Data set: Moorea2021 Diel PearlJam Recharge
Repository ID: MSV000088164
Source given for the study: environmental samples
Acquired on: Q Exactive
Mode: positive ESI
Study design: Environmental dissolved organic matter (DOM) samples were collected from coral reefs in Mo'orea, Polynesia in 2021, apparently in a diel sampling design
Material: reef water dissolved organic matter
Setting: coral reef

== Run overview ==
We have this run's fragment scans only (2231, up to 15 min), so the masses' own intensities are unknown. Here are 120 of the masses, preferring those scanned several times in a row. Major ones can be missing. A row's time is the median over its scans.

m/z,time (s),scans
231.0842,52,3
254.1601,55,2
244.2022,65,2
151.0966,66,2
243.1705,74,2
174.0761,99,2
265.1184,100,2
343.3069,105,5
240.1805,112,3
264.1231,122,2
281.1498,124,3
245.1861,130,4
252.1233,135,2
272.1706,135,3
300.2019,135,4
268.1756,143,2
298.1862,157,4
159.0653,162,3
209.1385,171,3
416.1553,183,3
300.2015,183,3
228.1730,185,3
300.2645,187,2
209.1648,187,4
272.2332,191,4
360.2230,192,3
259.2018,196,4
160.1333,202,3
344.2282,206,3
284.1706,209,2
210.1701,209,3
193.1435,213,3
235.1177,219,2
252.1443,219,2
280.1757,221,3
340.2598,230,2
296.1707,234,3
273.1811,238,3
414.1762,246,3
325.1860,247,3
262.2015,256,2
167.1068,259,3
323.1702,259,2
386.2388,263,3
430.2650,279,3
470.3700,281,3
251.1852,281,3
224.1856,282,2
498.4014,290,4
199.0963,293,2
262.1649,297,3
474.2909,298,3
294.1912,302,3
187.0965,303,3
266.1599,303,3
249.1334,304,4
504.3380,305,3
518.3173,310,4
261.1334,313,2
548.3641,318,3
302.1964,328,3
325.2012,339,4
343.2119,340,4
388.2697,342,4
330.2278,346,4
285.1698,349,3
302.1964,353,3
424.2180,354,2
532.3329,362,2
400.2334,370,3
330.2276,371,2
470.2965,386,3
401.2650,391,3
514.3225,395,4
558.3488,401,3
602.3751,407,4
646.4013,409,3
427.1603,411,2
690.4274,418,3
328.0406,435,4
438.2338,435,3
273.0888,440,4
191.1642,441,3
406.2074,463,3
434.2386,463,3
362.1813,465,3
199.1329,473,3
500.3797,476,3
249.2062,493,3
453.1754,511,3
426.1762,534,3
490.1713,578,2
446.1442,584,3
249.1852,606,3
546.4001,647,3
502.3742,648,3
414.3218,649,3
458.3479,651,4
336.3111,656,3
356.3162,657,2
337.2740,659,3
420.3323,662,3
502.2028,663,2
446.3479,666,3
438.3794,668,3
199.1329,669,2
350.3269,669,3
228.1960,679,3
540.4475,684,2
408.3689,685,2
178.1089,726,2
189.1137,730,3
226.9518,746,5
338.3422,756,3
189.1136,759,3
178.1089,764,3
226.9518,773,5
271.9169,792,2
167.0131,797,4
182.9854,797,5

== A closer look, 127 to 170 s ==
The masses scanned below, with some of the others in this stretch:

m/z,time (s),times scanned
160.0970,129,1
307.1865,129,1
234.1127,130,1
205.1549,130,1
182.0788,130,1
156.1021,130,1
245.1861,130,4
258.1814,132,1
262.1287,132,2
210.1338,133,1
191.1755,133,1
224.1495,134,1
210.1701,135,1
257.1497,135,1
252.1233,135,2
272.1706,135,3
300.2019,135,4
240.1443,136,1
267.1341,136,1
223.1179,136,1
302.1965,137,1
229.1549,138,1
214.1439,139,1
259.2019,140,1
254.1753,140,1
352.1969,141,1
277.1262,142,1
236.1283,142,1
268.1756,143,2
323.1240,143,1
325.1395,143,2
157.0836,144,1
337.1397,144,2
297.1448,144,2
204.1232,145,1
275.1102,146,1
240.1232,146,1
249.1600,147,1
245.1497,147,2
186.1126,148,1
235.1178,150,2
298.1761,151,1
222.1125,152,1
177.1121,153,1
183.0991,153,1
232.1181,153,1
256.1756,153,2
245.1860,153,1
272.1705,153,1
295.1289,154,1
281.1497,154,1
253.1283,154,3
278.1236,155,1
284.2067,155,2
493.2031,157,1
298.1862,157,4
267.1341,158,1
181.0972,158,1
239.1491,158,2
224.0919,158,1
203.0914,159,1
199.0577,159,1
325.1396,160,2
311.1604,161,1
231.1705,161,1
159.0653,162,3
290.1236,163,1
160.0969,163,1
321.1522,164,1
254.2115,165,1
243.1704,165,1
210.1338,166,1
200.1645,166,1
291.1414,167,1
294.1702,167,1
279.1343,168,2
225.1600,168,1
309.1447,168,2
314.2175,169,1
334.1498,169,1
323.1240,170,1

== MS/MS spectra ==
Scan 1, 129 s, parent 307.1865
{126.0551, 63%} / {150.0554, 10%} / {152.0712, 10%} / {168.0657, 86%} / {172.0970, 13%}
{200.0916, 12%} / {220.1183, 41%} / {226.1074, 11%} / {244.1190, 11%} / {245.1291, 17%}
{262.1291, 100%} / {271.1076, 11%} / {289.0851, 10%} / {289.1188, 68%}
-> Neutral losses: C2H7N to 262.1291. Small ions: 172.0970 C8H14NO3+. Formula: undetermined. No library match.

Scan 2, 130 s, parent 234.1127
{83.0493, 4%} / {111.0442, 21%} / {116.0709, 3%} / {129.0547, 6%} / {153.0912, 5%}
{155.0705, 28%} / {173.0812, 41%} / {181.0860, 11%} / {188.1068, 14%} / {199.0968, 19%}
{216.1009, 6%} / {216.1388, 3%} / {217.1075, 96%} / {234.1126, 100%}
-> Tentative composition C13H16NO3+. A better scan would help confirm this.

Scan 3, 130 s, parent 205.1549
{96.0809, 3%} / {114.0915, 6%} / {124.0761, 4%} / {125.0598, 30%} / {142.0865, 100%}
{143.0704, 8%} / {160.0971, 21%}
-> The ion is C9H21N2O3+.
Peaks:
- 114.0915 = C6H12NO+ (C3H9NO2 lost)
- 142.0865 = C7H12NO2+
- 160.0971 = C7H14NO3+ (C2H7N lost)

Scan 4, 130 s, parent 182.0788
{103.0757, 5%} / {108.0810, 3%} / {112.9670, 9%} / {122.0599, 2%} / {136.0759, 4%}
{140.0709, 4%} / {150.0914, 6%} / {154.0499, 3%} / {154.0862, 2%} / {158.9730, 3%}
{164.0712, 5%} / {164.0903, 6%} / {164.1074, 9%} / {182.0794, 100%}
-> The ion is C7H13NNaO3+. Another ion of the same compound would help confirm this.

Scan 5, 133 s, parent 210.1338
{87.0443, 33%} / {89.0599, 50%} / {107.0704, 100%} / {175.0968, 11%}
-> The ion is C8H20NO5+.
Peaks:
- 87.0443 = C4H7O2+
- 89.0599 = C4H9O2+
- 107.0704 = C4H11O3+
- 175.0968 = C8H15O4+ (H2O + NH3 lost)

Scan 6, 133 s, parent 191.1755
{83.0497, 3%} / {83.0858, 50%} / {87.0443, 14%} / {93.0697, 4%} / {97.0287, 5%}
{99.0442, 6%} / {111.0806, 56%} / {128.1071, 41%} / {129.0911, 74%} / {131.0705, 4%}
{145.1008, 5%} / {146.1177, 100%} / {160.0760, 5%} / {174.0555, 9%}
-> Neutral losses: C2H7N to 146.1177. Small ions: 146.1177 C7H16NO2+, 83.0858 C6H11+. Formula candidates: C9H23N2O2+ 0.18. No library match.

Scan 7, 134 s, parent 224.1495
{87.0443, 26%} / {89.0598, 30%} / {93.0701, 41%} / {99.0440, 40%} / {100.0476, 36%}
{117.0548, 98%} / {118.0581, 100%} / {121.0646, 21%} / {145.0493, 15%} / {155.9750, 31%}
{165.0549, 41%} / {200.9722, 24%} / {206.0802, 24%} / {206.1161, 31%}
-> Tentative composition C9H22NO5+. Another ion of the same compound would help confirm this.

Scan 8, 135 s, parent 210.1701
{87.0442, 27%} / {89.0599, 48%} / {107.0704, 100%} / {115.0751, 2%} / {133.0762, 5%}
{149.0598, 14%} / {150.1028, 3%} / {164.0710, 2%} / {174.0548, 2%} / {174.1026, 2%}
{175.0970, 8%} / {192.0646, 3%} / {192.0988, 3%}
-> Tentative composition C9H24NO4+.
Peaks:
- 87.0442 = C4H7O2+
- 89.0599 = C4H9O2+
- 107.0704 = C4H11O3+

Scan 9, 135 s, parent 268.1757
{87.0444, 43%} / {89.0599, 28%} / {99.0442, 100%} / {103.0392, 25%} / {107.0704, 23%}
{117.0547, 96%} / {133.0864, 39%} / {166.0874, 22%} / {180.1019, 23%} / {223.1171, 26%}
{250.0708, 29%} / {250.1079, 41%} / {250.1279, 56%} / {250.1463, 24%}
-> Tentative composition C11H26NO6+. A better scan would help confirm this.
Peaks:
- 87.0444 = C4H7O2+
- 89.0599 = C4H9O2+
- 99.0442 = C5H7O2+
- 103.0392 = C4H7O3+
- 107.0704 = C4H11O3+
- 117.0547 = C5H9O3+
- 133.0864 = C6H13O3+
- 166.0874 = C9H12NO2+
- 180.1019 = C10H14NO2+
- 223.1171 = C9H19O6+ (C2H7N lost)

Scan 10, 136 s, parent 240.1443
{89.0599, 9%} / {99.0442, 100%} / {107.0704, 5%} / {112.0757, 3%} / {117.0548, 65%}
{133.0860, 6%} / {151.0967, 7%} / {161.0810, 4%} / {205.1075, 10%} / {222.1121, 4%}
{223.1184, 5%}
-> The ion is C9H22NO6+.
Peaks:
- 89.0599 = C4H9O2+
- 99.0442 = C5H7O2+
- 107.0704 = C4H11O3+
- 117.0548 = C5H9O3+
- 133.0860 = C6H13O3+
- 151.0967 = C6H15O4+ (C3H7NO2 lost)
- 161.0810 = C7H13O4+
- 205.1075 = C9H17O5+ (H2O + NH3 lost)
- 223.1184 = C9H19O6+ (NH3 lost)

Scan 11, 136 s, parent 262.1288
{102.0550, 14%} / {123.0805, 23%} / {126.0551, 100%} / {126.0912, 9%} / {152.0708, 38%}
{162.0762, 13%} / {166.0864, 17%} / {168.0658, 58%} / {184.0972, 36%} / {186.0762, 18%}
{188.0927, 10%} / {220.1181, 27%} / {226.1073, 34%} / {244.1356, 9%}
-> Ion C11H20NO6+, likely [M+H]+ of C11H19NO6; structure open.
Peaks:
- 102.0550 = C4H8NO2+
- 123.0805 = C8H11O+
- 126.0551 = C6H8NO2+
- 126.0912 = C7H12NO+
- 152.0708 = C8H10NO2+
- 162.0762 = C6H12NO4+
- 166.0864 = C9H12NO2+
- 168.0658 = C8H10NO3+
- 184.0972 = C9H14NO3+ (C2H6O3 lost)
- 186.0762 = C8H12NO4+ (C3H8O2 lost)
- 188.0927 = C8H14NO4+ (C3H6O2 lost)
- 220.1181 = C9H18NO5+ (C2H2O lost)
- 226.1073 = C11H16NO4+ (2 H2O lost)

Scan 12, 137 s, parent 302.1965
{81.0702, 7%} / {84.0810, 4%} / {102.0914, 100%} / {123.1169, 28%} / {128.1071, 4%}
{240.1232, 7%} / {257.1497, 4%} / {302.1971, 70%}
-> Tentatively CC1(C)CC(OC(=O)CCC(=O)O)CC(C)(C)N1CCO (C15H27NO5, [M+H]+).
Ranked candidates for C15H27NO5 [M+H]+:
- CC1(C)CC(OC(=O)CCC(=O)O)CC(C)(C)N1CCO: 0.65
- CC1(C)CC(O)CC(C)(C)N1CCOC(=O)CCC(=O)O: 0.05
- CCON1C(C)(C)CC(OC(=O)CCC(=O)O)CC1(C)C: 0.04
- CC(O)N1C(C)(C)CC(OC(=O)CCC(=O)O)CC1(C)C: 0.03
- none of these: 0.23
Peaks:
- 81.0702 = C6H9+
- 84.0810 = C5H10N+
- 102.0914 = C5H12NO+
- 123.1169 = C9H15+
- 240.1232 = C12H18NO4+
- 302.1971 = C15H28NO5+ (precursor)

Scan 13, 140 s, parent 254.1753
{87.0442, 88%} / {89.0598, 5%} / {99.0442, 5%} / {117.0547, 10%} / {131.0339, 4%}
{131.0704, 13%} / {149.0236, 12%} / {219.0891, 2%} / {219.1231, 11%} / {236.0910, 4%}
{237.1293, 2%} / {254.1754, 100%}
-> Tentative composition C14H24NO3+.
Peaks:
- 87.0442 = C4H7O2+
- 99.0442 = C5H7O2+
- 117.0547 = C5H9O3+
- 131.0704 = C6H11O3+
- 254.1754 = C14H24NO3+ (precursor)

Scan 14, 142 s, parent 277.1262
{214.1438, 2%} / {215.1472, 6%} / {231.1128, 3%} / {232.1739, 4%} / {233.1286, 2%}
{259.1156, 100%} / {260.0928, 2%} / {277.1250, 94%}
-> Tentative composition C10H22NaO7+. Another ion of the same compound would help confirm this.
Peaks:
- 259.1156 = C10H20NaO6+ (H2O lost)
- 277.1250 = C10H22NaO7+ (precursor)

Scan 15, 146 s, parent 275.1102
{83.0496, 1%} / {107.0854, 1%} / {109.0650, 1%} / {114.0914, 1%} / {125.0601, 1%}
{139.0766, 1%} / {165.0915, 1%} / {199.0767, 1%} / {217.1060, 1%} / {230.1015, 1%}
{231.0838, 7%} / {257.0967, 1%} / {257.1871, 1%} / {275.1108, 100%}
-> Ion C10H20NaO7+, likely [M+Na]+ of C10H20O7; structure open. Another ion of the same compound would help confirm this.
Peaks:
- 83.0496 = C5H7O+
- 107.0854 = C8H11+
- 109.0650 = C7H9O+
- 125.0601 = C7H9O2+
- 231.0838 = C8H16NaO6+ (C2H4O lost)
- 275.1108 = C10H20NaO7+ (precursor)

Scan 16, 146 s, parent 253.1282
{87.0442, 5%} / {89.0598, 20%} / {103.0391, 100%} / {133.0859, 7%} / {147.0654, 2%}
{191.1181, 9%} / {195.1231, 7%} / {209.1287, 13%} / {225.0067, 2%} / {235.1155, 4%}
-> Tentatively O=C(CO)OCCOCCOCCOCCO (C10H20O7, [M+H]+).
Ranked candidates for C10H20O7 [M+H]+:
- O=C(CO)OCCOCCOCCOCCO: 0.52
- none of these: 0.48
Peaks:
- 87.0442 = C4H7O2+
- 89.0598 = C4H9O2+
- 103.0391 = C4H7O3+
- 133.0859 = C6H13O3+
- 195.1231 = C8H19O5+ (C2H2O2 lost)

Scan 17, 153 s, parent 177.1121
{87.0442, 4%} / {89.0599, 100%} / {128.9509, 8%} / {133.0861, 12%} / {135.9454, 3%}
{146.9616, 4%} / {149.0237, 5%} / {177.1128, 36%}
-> The ion is C8H17O4+.
Peaks:
- 89.0599 = C4H9O2+ (C4H8O2 lost)
- 133.0861 = C6H13O3+ (C2H4O lost)
- 177.1128 = C8H17O4+ (precursor)

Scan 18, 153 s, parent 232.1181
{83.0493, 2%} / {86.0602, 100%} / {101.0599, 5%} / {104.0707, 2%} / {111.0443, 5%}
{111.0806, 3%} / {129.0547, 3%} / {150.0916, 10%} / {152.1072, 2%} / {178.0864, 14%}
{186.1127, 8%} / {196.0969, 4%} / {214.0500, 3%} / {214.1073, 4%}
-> Ion C10H18NO5+, likely [M+H]+ of C10H17NO5; structure open. Likely class: Carboxylic acids and derivatives.
Ranked candidates for C10H17NO5 [M+H]+:
- 6-(3-carboxypropylamino)-6-oxohexanoic acid, O=C(O)CCCCC(=O)NCCCC(=O)O (in silico): 0.15
- none of these: 0.85
Peaks:
- 86.0602 = C4H8NO+
- 101.0599 = C5H9O2+
- 111.0443 = C6H7O2+
- 150.0916 = C9H12NO+
- 178.0864 = C10H12NO2+ (3 H2O lost)
- 186.1127 = C9H16NO3+ (CH2O2 lost)

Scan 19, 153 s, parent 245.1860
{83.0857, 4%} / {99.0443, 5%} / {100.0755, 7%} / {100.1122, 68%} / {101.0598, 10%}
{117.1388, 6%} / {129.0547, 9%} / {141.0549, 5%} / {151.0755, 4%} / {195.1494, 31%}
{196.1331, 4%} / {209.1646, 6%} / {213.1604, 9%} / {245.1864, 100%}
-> Ion C12H25N2O3+, likely [M+H]+ of C12H24N2O3; structure open.
Peaks:
- 83.0857 = C6H11+
- 99.0443 = C5H7O2+
- 100.0755 = C5H10NO+
- 100.1122 = C6H14N+
- 101.0598 = C5H9O2+
- 117.1388 = C6H17N2+
- 129.0547 = C6H9O3+
- 195.1494 = C11H19N2O+
- 196.1331 = C11H18NO2+
- 209.1646 = C12H21N2O+ (2 H2O lost)
- 213.1604 = C11H21N2O2+ (CH4O lost)
- 245.1864 = C12H25N2O3+ (precursor)

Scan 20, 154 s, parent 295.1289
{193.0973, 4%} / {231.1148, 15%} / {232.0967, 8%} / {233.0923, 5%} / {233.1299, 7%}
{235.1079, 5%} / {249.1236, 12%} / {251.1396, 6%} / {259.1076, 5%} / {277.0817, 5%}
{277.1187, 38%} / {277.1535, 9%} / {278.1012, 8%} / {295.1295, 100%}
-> The ion is C14H19N2O5+.
Peaks:
- 193.0973 = C10H13N2O2+
- 232.0967 = C13H14NO3+ (CH5NO2 lost)
- 233.0923 = C12H13N2O3+ (C2H6O2 lost)
- 235.1079 = C12H15N2O3+ (C2H4O2 lost)
- 249.1236 = C13H17N2O3+ (CH2O2 lost)
- 251.1396 = C13H19N2O3+ (CO2 lost)
- 259.1076 = C14H15N2O3+ (2 H2O lost)
- 277.1187 = C14H17N2O4+ (H2O lost)
- 295.1295 = C14H19N2O5+ (precursor)

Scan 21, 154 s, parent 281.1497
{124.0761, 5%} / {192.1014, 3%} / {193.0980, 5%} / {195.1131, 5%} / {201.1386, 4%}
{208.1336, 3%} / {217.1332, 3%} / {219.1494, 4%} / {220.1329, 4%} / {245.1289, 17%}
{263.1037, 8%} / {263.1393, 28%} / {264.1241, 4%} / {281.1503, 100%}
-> The ion is C14H21N2O4+.
Peaks:
- 124.0761 = C7H10NO+
- 192.1014 = C11H14NO2+ (C3H7NO2 lost)
- 193.0980 = C10H13N2O2+ (C4H8O2 lost)
- 195.1131 = C10H15N2O2+ (C4H6O2 lost)
- 201.1386 = C13H17N2+ (CH4O4 lost)
- 208.1336 = C12H18NO2+ (C2H3NO2 lost)
- 217.1332 = C13H17N2O+ (CH2O2 + H2O lost)
- 219.1494 = C13H19N2O+ (CH2O3 lost)
- 220.1329 = C13H18NO2+ (CH3NO2 lost)
- 245.1289 = C14H17N2O2+ (2 H2O lost)
- 263.1393 = C14H19N2O3+ (H2O lost)
- 264.1241 = C14H18NO4+ (NH3 lost)
- 281.1503 = C14H21N2O4+ (precursor)

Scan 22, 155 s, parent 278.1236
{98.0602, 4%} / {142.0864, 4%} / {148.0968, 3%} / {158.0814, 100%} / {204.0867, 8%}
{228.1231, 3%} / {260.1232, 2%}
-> Ion C11H20NO7+, likely [M+H]+ of C11H19NO7; structure open. Likely class: Carboxylic acids and derivatives.
Peaks:
- 142.0864 = C7H12NO2+
- 158.0814 = C7H12NO3+
- 204.0867 = C8H14NO5+ (C3H6O2 lost)

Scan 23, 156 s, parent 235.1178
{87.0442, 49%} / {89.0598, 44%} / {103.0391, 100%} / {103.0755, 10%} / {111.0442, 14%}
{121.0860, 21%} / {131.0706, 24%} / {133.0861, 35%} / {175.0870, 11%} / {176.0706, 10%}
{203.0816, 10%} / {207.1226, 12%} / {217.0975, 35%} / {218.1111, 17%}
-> Appears at about the same time as scan 16, and together they fit one molecule, C10H20O7, as [M+H]+ there and [M+H-H2O]+ here. That would make the ion C10H19O6+.
Peaks:
- 87.0442 = C4H7O2+
- 89.0598 = C4H9O2+
- 103.0391 = C4H7O3+
- 103.0755 = C5H11O2+
- 111.0442 = C6H7O2+
- 121.0860 = C5H13O3+
- 131.0706 = C6H11O3+
- 133.0861 = C6H13O3+
- 207.1226 = C9H19O5+ (CO lost)

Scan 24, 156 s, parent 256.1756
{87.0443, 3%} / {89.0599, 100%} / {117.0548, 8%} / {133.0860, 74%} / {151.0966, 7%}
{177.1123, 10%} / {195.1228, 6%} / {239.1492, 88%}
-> Best structure, with high confidence: pentaethylene glycol, OCCOCCOCCOCCOCCO (C10H22O6, [M+NH4]+). Likely class: Organooxygen compounds.
Ranked candidates for C10H22O6 [M+NH4]+:
- pentaethylene glycol, OCCOCCOCCOCCOCCO: 0.91
- none of these: 0.09
Peaks:
- 89.0599 = C4H9O2+
- 117.0548 = C5H9O3+
- 133.0860 = C6H13O3+
- 151.0966 = C6H15O4+
- 177.1123 = C8H17O4+
- 195.1228 = C8H19O5+ (C2H7NO lost)
- 239.1492 = C10H23O6+ (NH3 lost)

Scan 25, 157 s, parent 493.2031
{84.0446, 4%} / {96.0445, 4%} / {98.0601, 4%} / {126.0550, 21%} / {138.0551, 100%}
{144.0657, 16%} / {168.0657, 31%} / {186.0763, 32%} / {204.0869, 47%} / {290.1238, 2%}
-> The ion is C20H33N2O12+. Likely class: Organooxygen compounds.
Peaks:
- 96.0445 = C5H6NO+
- 98.0601 = C5H8NO+
- 126.0550 = C6H8NO2+
- 138.0551 = C7H8NO2+
- 144.0657 = C6H10NO3+
- 168.0657 = C8H10NO3+
- 186.0763 = C8H12NO4+
- 204.0869 = C8H14NO5+

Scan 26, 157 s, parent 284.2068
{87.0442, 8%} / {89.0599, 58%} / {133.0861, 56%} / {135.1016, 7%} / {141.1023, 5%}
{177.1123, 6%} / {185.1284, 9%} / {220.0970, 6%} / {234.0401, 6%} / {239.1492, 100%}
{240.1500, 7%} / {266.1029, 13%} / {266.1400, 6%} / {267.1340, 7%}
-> Ion C12H30NO6+, likely [M+NH4]+ of C12H26O6; structure open. Likely class: Organooxygen compounds.
Ranked candidates for C12H26O6 [M+NH4]+:
- 3,6,9,12,15-Pentaoxaheptadecan-1-ol, CCOCCOCCOCCOCCOCCO: 0.41
- none of these: 0.59
Peaks:
- 87.0442 = C4H7O2+
- 89.0599 = C4H9O2+
- 133.0861 = C6H13O3+
- 135.1016 = C6H15O3+
- 239.1492 = C10H23O6+ (C2H7N lost)

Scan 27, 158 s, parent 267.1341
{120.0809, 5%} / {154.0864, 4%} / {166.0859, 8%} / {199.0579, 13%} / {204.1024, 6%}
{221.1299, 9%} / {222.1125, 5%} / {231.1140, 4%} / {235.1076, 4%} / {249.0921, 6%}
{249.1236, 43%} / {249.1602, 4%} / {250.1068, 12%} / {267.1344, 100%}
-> The ion is C13H19N2O4+.
Peaks:
- 120.0809 = C8H10N+
- 154.0864 = C8H12NO2+
- 166.0859 = C9H12NO2+
- 204.1024 = C12H14NO2+ (CH5NO2 lost)
- 222.1125 = C12H16NO3+ (CH3NO lost)
- 231.1140 = C13H15N2O2+ (2 H2O lost)
- 235.1076 = C12H15N2O3+ (CH4O lost)
- 249.1236 = C13H17N2O3+ (H2O lost)
- 250.1068 = C13H16NO4+ (NH3 lost)
- 267.1344 = C13H19N2O4+ (precursor)

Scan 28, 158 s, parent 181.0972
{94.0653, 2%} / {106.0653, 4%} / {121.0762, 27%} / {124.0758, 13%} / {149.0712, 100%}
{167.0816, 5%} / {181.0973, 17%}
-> The ion is C9H13N2O2+.
Peaks:
- 121.0762 = C7H9N2+ (C2H4O2 lost)
- 124.0758 = C7H10NO+ (C2H3NO lost)
- 149.0712 = C8H9N2O+ (CH4O lost)
- 167.0816 = C8H11N2O2+ (CH2 lost)
- 181.0973 = C9H13N2O2+ (precursor)

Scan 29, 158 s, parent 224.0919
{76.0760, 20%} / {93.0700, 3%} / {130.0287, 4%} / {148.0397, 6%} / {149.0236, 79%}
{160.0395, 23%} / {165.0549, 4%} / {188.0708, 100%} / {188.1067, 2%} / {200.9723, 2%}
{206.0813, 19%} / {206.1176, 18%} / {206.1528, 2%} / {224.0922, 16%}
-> Ion C11H14NO4+, likely [M+H]+ of C11H13NO4; structure open. Likely class: Benzene and substituted derivatives.
Ranked candidates for C11H13NO4 [M+H]+:
- 2-(2-hydroxypropylcarbamoyl)benzoic acid, CC(O)CNC(=O)c1ccccc1C(=O)O: 0.13
- none of these: 0.87
Peaks:
- 76.0760 = C3H10NO+
- 148.0397 = C8H6NO2+ (C3H8O2 lost)
- 149.0236 = C8H5O3+ (C3H9NO lost)
- 160.0395 = C9H6NO2+
- 188.0708 = C11H10NO2+ (2 H2O lost)
- 206.0813 = C11H12NO3+ (H2O lost)
- 224.0922 = C11H14NO4+ (precursor)

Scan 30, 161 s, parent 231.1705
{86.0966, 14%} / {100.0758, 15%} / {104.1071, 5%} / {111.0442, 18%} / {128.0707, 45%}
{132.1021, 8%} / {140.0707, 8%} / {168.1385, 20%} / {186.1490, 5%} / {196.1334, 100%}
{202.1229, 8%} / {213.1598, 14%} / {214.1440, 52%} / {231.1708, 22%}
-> Ion C11H23N2O3+, likely [M+H]+ of C11H22N2O3; structure open. Likely class: Fatty Acyls.
Ranked candidates for C11H22N2O3 [M+H]+:
- NC(=O)CCCCC(=O)NCCCCCO (in silico): 0.14
- none of these: 0.86
Peaks:
- 86.0966 = C5H12N+
- 100.0758 = C5H10NO+
- 104.1071 = C5H14NO+
- 111.0442 = C6H7O2+
- 128.0707 = C6H10NO2+
- 132.1021 = C6H14NO2+ (C5H9NO lost)
- 168.1385 = C10H18NO+ (CH5NO2 lost)
- 186.1490 = C10H20NO2+ (CH3NO lost)
- 196.1334 = C11H18NO2+ (H2O + NH3 lost)
- 213.1598 = C11H21N2O2+ (H2O lost)
- 214.1440 = C11H20NO3+ (NH3 lost)
- 231.1708 = C11H23N2O3+ (precursor)

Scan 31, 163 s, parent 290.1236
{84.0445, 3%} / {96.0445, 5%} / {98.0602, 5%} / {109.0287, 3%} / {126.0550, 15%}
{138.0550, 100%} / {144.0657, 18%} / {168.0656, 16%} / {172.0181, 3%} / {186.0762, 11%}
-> The ion is C12H20NO7+. Likely class: Organooxygen compounds.
Peaks:
- 96.0445 = C5H6NO+
- 98.0602 = C5H8NO+
- 126.0550 = C6H8NO2+
- 138.0550 = C7H8NO2+
- 144.0657 = C6H10NO3+
- 168.0656 = C8H10NO3+
- 186.0762 = C8H12NO4+

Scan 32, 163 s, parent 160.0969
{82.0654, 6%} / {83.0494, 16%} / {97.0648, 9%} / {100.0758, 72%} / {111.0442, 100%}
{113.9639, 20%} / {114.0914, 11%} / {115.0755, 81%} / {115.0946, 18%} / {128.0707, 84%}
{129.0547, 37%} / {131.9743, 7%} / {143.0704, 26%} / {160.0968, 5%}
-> Ion C7H14NO3+, likely [M+H]+ of C7H13NO3; structure open. Likely class: Fatty Acyls.
Peaks:
- 82.0654 = C5H8N+ (C2H6O3 lost)
- 83.0494 = C5H7O+ (C2H7NO2 lost)
- 97.0648 = C6H9O+ (CH5NO2 lost)
- 100.0758 = C5H10NO+ (C2H4O2 lost)
- 111.0442 = C6H7O2+
- 114.0914 = C6H12NO+ (CH2O2 lost)
- 115.0755 = C6H11O2+ (CH3NO lost)
- 128.0707 = C6H10NO2+ (CH4O lost)
- 129.0547 = C6H9O3+ (CH5N lost)
- 143.0704 = C7H11O3+ (NH3 lost)
- 160.0968 = C7H14NO3+ (precursor)

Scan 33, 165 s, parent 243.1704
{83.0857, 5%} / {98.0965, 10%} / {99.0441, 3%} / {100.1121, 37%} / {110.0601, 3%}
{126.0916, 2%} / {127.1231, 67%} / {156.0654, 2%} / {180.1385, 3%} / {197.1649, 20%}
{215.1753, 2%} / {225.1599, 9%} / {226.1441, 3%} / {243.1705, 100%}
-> Ion C12H23N2O3+, likely [M+H]+ of C12H22N2O3; structure open.
Peaks:
- 83.0857 = C6H11+
- 98.0965 = C6H12N+
- 99.0441 = C5H7O2+
- 100.1121 = C6H14N+
- 110.0601 = C6H8NO+
- 127.1231 = C7H15N2+
- 180.1385 = C11H18NO+ (CH5NO2 lost)
- 197.1649 = C11H21N2O+ (CH2O2 lost)
- 225.1599 = C12H21N2O2+ (H2O lost)
- 243.1705 = C12H23N2O3+ (precursor)

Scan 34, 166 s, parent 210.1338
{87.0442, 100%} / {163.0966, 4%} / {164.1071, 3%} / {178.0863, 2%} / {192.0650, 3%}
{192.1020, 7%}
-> Ion C8H20NO5+, likely [M+NH4]+ of C8H16O5; structure open.
Ranked candidates for C8H16O5 [M+NH4]+:
- 2-[2-(2-hydroxyethoxy)ethoxy]ethyl acetate, CC(=O)OCCOCCOCCO: 0.28
- none of these: 0.72
Peaks:
- 87.0442 = C4H7O2+
- 163.0966 = C7H15O4+ (CH5NO lost)

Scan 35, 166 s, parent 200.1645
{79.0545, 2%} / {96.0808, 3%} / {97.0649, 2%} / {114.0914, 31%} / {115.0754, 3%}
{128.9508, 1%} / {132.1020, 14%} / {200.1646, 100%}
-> Ion C11H22NO2+, likely [M+H]+ of C11H21NO2; structure open. Likely class: Fatty Acyls.
Ranked candidates for C11H21NO2 [M+H]+:
- 6-(cyclopentylamino)hexanoic acid, O=C(O)CCCCCNC1CCCC1: 0.14
- cyclopentyl 6-aminohexanoate, NCCCCCC(=O)OC1CCCC1: 0.03
- none of these: 0.83
Peaks:
- 79.0545 = C6H7+
- 96.0808 = C6H10N+
- 97.0649 = C6H9O+
- 114.0914 = C6H12NO+ (C5H10O lost)
- 115.0754 = C6H11O2+ (C5H11N lost)
- 132.1020 = C6H14NO2+ (C5H8 lost)
- 200.1646 = C11H22NO2+ (precursor)

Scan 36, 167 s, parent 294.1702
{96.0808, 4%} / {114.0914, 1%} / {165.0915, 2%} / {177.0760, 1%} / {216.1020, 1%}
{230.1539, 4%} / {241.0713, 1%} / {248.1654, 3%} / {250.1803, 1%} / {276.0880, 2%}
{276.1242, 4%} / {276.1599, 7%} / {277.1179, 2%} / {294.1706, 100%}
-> The ion is C16H24NO4+.
Peaks:
- 96.0808 = C6H10N+
- 114.0914 = C6H12NO+
- 165.0915 = C10H13O2+
- 216.1020 = C13H14NO2+
- 230.1539 = C15H20NO+ (CH2O2 + H2O lost)
- 248.1654 = C15H22NO2+ (CH2O2 lost)
- 250.1803 = C15H24NO2+ (CO2 lost)
- 276.1599 = C16H22NO3+ (H2O lost)
- 294.1706 = C16H24NO4+ (precursor)

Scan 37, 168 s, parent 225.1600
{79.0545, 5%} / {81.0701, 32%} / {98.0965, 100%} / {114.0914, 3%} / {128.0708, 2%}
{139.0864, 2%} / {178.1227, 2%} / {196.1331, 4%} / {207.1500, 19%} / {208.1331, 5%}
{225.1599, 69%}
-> Comes out with scan 33, and together they fit one molecule, C12H22N2O3, as [M+H]+ there and [M+H-H2O]+ here. That would make the ion C12H21N2O2+.
Peaks:
- 79.0545 = C6H7+
- 81.0701 = C6H9+
- 98.0965 = C6H12N+
- 207.1500 = C12H19N2O+ (H2O lost)
- 208.1331 = C12H18NO2+ (NH3 lost)
- 225.1599 = C12H21N2O2+ (precursor)

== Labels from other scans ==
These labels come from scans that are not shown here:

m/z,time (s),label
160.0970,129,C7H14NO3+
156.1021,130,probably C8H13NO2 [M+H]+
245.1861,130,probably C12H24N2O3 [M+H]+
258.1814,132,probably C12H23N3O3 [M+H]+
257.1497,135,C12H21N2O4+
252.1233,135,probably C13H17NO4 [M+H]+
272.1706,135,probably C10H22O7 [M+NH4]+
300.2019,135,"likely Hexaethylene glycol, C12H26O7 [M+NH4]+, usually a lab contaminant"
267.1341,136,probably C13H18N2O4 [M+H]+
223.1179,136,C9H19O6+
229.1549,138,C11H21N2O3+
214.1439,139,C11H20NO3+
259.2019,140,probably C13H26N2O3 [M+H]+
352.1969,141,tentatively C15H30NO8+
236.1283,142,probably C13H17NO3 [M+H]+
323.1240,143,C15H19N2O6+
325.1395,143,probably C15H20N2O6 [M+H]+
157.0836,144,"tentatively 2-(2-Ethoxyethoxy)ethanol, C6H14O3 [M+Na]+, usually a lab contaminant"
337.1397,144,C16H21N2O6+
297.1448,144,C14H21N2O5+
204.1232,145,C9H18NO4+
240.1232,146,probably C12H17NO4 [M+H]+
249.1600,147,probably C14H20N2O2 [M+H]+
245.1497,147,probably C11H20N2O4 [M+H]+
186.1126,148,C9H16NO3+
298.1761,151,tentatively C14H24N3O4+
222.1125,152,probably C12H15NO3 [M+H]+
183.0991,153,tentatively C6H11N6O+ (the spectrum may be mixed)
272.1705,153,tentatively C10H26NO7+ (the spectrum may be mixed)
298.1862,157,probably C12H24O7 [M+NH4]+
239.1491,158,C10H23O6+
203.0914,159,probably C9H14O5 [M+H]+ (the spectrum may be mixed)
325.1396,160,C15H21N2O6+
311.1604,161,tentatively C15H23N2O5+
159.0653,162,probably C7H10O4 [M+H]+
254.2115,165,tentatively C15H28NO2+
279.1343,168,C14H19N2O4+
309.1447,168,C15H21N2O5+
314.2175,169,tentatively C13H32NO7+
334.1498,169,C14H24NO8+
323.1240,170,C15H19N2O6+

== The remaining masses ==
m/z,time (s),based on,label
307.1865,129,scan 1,no label
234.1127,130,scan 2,tentatively C13H16NO3+
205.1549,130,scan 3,C9H21N2O3+
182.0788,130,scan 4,probably C7H13NNaO3+
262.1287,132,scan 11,probably C11H19NO6 [M+H]+
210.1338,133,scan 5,C8H20NO5+
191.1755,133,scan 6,no label
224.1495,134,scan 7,"tentatively C9H22NO5+, in a PEG-type series, so probably a contaminant"
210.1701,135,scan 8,tentatively C9H24NO4+
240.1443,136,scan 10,C9H22NO6+
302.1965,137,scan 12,"tentatively CC1(C)CC(OC(=O)CCC(=O)O)CC(C)(C)N1CCO, C15H27NO5 [M+H]+, usually a lab contaminant"
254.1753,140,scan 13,tentatively C14H24NO3+
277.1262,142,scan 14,tentatively C10H22NaO7+
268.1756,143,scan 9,"tentatively C11H26NO6+, in a PEG-type series, so probably a contaminant"
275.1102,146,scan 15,probably C10H20O7 [M+Na]+
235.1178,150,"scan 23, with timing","probably [M+H-H2O]+ of the molecule that gives 253.1283 (tentatively O=C(CO)OCCOCCOCCOCCO), usually a lab contaminant"
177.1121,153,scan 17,C8H17O4+
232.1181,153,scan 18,probably C10H17NO5 [M+H]+
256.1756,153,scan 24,"pentaethylene glycol, C10H22O6 [M+NH4]+, usually a lab contaminant"
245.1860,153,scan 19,probably C12H24N2O3 [M+H]+
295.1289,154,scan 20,C14H19N2O5+
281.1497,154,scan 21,C14H21N2O4+
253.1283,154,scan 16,"tentatively O=C(CO)OCCOCCOCCOCCO, C10H20O7 [M+H]+, usually a lab contaminant"
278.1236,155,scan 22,probably C11H19NO7 [M+H]+
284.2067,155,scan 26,probably C12H26O6 [M+NH4]+
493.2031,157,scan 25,C20H33N2O12+
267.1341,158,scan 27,C13H19N2O4+
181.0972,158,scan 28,C9H13N2O2+
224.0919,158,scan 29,probably C11H13NO4 [M+H]+
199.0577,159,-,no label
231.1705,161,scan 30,probably C11H22N2O3 [M+H]+
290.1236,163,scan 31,C12H20NO7+
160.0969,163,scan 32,probably C7H13NO3 [M+H]+
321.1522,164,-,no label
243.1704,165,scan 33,probably C12H22N2O3 [M+H]+
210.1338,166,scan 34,probably C8H16O5 [M+NH4]+
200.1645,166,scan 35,probably C11H21NO2 [M+H]+
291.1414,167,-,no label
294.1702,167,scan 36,C16H24NO4+
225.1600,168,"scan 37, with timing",probably [M+H-H2O]+ of the molecule that gives 243.1704 (C12H22N2O3)

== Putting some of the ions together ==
- At 154 s, 2 masses probably come from one molecule, tentatively O=C(CO)OCCOCCOCCOCCO (C10H20O7), usually a lab contaminant: 253.1283 [M+H]+ and 235.1178 [M+H-H2O]+.
- At 165 s, 2 masses probably come from one molecule, C12H22N2O3: 243.1704 [M+H]+ and 225.1600 [M+H-H2O]+.